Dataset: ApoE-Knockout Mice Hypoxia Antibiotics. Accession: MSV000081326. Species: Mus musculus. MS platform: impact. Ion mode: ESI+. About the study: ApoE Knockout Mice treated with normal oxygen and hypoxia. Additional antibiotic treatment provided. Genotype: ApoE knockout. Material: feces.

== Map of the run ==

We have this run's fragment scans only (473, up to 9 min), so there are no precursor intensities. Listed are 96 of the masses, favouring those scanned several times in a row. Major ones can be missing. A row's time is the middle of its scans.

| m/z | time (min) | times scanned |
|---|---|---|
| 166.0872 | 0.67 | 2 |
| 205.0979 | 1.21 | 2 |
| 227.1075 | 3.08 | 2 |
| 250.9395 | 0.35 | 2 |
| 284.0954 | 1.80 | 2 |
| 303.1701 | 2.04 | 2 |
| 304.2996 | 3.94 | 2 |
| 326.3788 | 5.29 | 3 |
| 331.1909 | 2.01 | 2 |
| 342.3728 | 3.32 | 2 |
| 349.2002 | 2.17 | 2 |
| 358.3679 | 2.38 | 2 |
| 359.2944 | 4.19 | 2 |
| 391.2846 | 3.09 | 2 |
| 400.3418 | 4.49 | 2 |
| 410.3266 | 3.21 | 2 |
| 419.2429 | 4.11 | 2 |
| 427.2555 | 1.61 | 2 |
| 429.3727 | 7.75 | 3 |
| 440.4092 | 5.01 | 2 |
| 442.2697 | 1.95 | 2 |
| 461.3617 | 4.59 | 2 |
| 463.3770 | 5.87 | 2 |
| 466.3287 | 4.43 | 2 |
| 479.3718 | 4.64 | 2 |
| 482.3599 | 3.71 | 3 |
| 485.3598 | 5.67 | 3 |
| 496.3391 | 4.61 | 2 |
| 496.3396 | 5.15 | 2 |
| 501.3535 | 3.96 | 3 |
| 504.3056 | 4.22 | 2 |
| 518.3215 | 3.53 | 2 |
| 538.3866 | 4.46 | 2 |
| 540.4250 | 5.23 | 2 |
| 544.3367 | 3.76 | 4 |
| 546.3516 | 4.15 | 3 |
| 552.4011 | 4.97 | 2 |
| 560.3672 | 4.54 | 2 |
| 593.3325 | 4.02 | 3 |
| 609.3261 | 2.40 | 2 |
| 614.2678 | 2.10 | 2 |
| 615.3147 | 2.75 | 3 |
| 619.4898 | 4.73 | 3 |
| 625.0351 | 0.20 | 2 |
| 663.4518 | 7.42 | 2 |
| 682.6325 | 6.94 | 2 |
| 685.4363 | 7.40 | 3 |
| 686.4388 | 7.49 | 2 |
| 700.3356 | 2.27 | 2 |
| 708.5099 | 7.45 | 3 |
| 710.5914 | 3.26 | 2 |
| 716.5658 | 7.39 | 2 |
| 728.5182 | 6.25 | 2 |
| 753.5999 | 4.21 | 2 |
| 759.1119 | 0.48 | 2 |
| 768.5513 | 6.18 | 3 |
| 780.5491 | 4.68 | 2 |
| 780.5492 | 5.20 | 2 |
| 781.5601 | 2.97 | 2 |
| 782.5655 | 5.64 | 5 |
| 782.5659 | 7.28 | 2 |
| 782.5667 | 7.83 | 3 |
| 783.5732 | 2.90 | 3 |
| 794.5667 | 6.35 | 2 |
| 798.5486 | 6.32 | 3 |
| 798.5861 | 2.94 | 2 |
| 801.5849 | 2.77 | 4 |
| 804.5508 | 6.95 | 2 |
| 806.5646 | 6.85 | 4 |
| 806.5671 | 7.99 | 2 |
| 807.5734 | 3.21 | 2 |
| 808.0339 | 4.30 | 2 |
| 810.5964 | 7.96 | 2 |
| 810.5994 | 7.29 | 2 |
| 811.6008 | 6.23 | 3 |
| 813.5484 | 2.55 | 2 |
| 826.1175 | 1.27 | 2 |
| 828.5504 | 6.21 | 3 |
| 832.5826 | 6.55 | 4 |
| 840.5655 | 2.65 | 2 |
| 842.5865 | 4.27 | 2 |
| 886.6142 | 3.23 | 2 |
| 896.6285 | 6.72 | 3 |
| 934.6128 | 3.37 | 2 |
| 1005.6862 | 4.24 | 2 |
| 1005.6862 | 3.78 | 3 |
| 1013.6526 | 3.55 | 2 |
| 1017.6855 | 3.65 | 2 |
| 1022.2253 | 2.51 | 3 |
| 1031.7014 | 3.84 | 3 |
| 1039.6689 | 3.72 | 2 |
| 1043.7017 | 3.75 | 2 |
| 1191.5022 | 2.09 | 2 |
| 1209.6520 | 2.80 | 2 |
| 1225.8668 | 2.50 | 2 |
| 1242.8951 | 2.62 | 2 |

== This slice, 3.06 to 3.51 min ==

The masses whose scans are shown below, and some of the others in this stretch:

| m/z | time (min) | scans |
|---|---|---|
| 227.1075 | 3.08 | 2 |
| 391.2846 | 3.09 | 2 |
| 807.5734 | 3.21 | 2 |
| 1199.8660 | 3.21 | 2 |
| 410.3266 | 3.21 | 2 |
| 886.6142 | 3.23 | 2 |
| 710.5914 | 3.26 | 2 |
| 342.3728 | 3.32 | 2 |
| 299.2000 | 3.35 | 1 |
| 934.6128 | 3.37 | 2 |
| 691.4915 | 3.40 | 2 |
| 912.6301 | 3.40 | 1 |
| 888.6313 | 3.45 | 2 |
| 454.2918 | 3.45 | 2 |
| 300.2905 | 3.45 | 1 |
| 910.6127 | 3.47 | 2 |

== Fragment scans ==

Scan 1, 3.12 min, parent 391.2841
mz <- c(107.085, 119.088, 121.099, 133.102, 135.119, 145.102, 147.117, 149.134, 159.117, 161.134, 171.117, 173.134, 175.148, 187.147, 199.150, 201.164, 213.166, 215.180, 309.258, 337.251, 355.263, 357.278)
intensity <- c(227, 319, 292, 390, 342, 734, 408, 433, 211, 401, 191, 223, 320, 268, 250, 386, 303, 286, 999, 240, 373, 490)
Tentatively 12-Ketolithocholic acid, CC(CCC(=O)O)C1CCC2C3CCC4CC(O)CCC4(C)C3CC(=O)C12C (C24H38O4, [M+H]+).
Structure candidates for C24H38O4 [M+H]+, most likely first:
- 12-Ketolithocholic acid, CC(CCC(=O)O)C1CCC2C3CCC4CC(O)CCC4(C)C3CC(=O)C12C (0.54)
- CC(CC(O)C(=O)O)C1CCC2C3CCC4CCCCC4(C)C3CC(=O)C12C (0.05)
- 7beta-Hydroxy-12-oxo-5beta-cholan-24-oic Acid, CC(CCC(=O)O)C1CCC2C3C(O)CC4CCCCC4(C)C3CC(=O)C12C (0.04)
- none of these (0.37)
Peak formulas, by exact mass:
- 355.263 = C24H35O2+
- 337.251 = C24H33O+
- 309.258 = C23H33+
- 215.180 = C16H23+
- 201.164 = C15H21+
- 187.147 = C14H19+
- 175.148 = C13H19+
- 171.117 = C13H15+
- 159.117 = C12H15+
- 149.134 = C11H17+
- 147.117 = C11H15+
- 107.085 = C8H11+

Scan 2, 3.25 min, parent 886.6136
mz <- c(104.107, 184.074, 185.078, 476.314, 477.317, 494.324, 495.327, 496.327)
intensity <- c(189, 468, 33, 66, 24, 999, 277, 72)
Best ion formula, uncertain: C48H89NO11P+. This scan alone may not settle the call.
Peak formulas, by exact mass:
- 494.324 = C24H49NO7P+
- 476.314 = C24H47NO6P+
- 184.074 = C5H15NO4P+
- 104.107 = C5H14NO+

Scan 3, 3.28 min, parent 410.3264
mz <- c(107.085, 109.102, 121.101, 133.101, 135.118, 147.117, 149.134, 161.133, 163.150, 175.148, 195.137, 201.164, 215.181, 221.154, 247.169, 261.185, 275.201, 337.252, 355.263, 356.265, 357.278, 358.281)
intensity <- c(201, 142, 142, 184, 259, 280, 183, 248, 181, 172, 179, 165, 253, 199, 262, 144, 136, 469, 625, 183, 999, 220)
[M+NH4]+ of C24H40O4; probably Deoxycholic acid, CC(CCC(=O)O)C1CCC2C3CCC4CC(O)CCC4(C)C3CC(O)C12C or a near isomer.
Structure candidates for C24H40O4 [M+NH4]+, most likely first:
- Deoxycholic acid, CC(CCC(=O)O)C1CCC2C3CCC4CC(O)CCC4(C)C3CC(O)C12C (0.15)
- Hyodeoxycholic acid, CC(CCC(=O)O)C1CCC2C3CC(O)C4CC(O)CCC4(C)C3CCC12C (0.11)
- ChenoDeoxyCholic acid, CC(CCC(=O)O)C1CCC2C3C(O)CC4CC(O)CCC4(C)C3CCC12C (0.07)
- CC1CCC2(C)C(C1)CC(O)C1C3CCC(C(C)CCC(=O)O)C3C(O)CC12 (0.06)
- CC(CCC(=O)O)C1CCC2C3CCC4CC(O)CCC4(C)C3C(O)CC12C (0.04)
- none of these (0.57)
Peak formulas, by exact mass:
- 357.278 = C24H37O2+
- 221.154 = C14H21O2+
- 215.181 = C16H23+
- 201.164 = C15H21+
- 195.137 = C12H19O2+
- 175.148 = C13H19+
- 161.133 = C12H17+
- 149.134 = C11H17+
- 147.117 = C11H15+
- 135.118 = C10H15+
- 133.101 = C10H13+
- 121.101 = C9H13+
- 109.102 = C8H13+
- 107.085 = C8H11+

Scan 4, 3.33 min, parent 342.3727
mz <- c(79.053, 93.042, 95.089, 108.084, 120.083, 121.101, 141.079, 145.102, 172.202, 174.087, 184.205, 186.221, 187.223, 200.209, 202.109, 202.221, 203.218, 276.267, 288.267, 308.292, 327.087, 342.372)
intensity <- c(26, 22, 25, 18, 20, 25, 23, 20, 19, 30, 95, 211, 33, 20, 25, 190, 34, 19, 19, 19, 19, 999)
Best ion formula, uncertain: C22H48NO+. This scan alone may not settle the call.

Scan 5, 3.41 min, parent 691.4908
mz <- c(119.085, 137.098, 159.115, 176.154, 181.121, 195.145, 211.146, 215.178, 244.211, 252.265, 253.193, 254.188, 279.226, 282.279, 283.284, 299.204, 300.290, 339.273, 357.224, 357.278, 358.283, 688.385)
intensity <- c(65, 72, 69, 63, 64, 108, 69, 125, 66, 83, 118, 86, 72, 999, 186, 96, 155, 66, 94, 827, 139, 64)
Small ions: 119.085 C9H11+. No formula scored well. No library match.

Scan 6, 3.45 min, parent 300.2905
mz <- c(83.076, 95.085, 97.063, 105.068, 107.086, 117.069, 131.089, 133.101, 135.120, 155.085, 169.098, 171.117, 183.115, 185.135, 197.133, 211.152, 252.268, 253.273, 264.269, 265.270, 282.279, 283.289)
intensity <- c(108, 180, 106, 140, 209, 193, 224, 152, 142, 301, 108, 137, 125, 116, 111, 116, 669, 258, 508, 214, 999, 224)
C18H38NO2+; most likely C18H37NO2 as [M+H]+. No structure assigned.
Peak formulas, by exact mass:
- 282.279 = C18H36NO+
- 264.269 = C18H34N+
- 252.268 = C17H34N+
- 133.101 = C10H13+
- 107.086 = C8H11+

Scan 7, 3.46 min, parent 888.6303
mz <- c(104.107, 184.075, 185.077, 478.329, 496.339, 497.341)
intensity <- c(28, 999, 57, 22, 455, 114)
C48H91NO11P+; most likely C48H90NO11P as [M+H]+. No structure assigned.
Structure candidates for C48H90NO11P [M+H]+, most likely first:
- CCCCCCCCCCCCCCCCCCCC(=O)OCC(COP(=O)([O-])OCC[N+](C)(C)C)OC(=O)CCCCCCC1C(O)CC(=O)C1C=CC(O)CCCCC (0.04)
- CCCCCCCCCCCCCCCCCCCC(=O)OC(COC(=O)CCCCCCC1C(O)CC(=O)C1C=CC(O)CCCCC)COP(=O)([O-])OCC[N+](C)(C)C (0.04)
- CCCCCCCCCCCCCCCC(=O)OCC(COP(=O)([O-])OCC[N+](C)(C)C)OC(=O)CCCCCCCCCCC1C(=O)CC(O)C1C=CC(O)CCCCC (in silico) (0.03)
- none of these (0.89)
Peak formulas, by exact mass:
- 496.339 = C24H51NO7P+
- 184.075 = C5H15NO4P+

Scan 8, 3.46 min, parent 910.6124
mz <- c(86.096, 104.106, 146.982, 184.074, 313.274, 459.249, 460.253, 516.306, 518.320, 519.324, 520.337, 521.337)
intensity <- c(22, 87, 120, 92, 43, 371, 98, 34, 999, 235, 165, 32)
Elutes with scan 7, and together they fit one molecule, C48H90NO11P, as [M+H]+ there and [M+Na]+ here. That would make the ion C48H90NNaO11P+.
Peak formulas, by exact mass:
- 520.337 = C24H52NNaO7P+
- 518.320 = C24H50NNaO7P+
- 313.274 = C19H37O3+
- 146.982 = C2H5NaO4P+
- 104.106 = C5H14NO+

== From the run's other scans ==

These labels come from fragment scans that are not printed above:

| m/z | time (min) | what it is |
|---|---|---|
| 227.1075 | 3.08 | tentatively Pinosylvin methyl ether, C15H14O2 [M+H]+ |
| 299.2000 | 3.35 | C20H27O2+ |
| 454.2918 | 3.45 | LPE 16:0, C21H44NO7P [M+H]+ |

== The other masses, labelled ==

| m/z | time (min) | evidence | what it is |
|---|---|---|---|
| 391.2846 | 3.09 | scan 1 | tentatively 12-Ketolithocholic acid, C24H38O4 [M+H]+ |
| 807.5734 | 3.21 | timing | probably [2M+Na]+ of the molecule that gives 410.3266 (likely Deoxycholic acid or an isomer) |
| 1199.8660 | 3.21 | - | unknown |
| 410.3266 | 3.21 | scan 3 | likely Deoxycholic acid or an isomer, C24H40O4 [M+NH4]+ |
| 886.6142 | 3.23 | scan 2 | tentatively C48H89NO11P+ |
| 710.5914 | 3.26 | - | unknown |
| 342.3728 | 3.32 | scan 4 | tentatively C22H48NO+ |
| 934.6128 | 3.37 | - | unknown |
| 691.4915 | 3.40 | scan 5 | unknown |
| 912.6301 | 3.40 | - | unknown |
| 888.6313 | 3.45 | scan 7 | probably C48H90NO11P [M+H]+ |
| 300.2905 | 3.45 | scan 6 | probably C18H37NO2 [M+H]+ |
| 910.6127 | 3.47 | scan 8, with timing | probably [M+Na]+ of the molecule that gives 888.6313 (C48H90NO11P) |

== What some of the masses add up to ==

- At 3.21 min, 2 masses probably come from one molecule, likely Deoxycholic acid or an isomer (C24H40O4): 410.3266 [M+NH4]+ and 807.5734 [2M+Na]+.
- At 3.45 min, 2 masses probably come from one molecule, C48H90NO11P: 888.6313 [M+H]+ and 910.6127 [M+Na]+.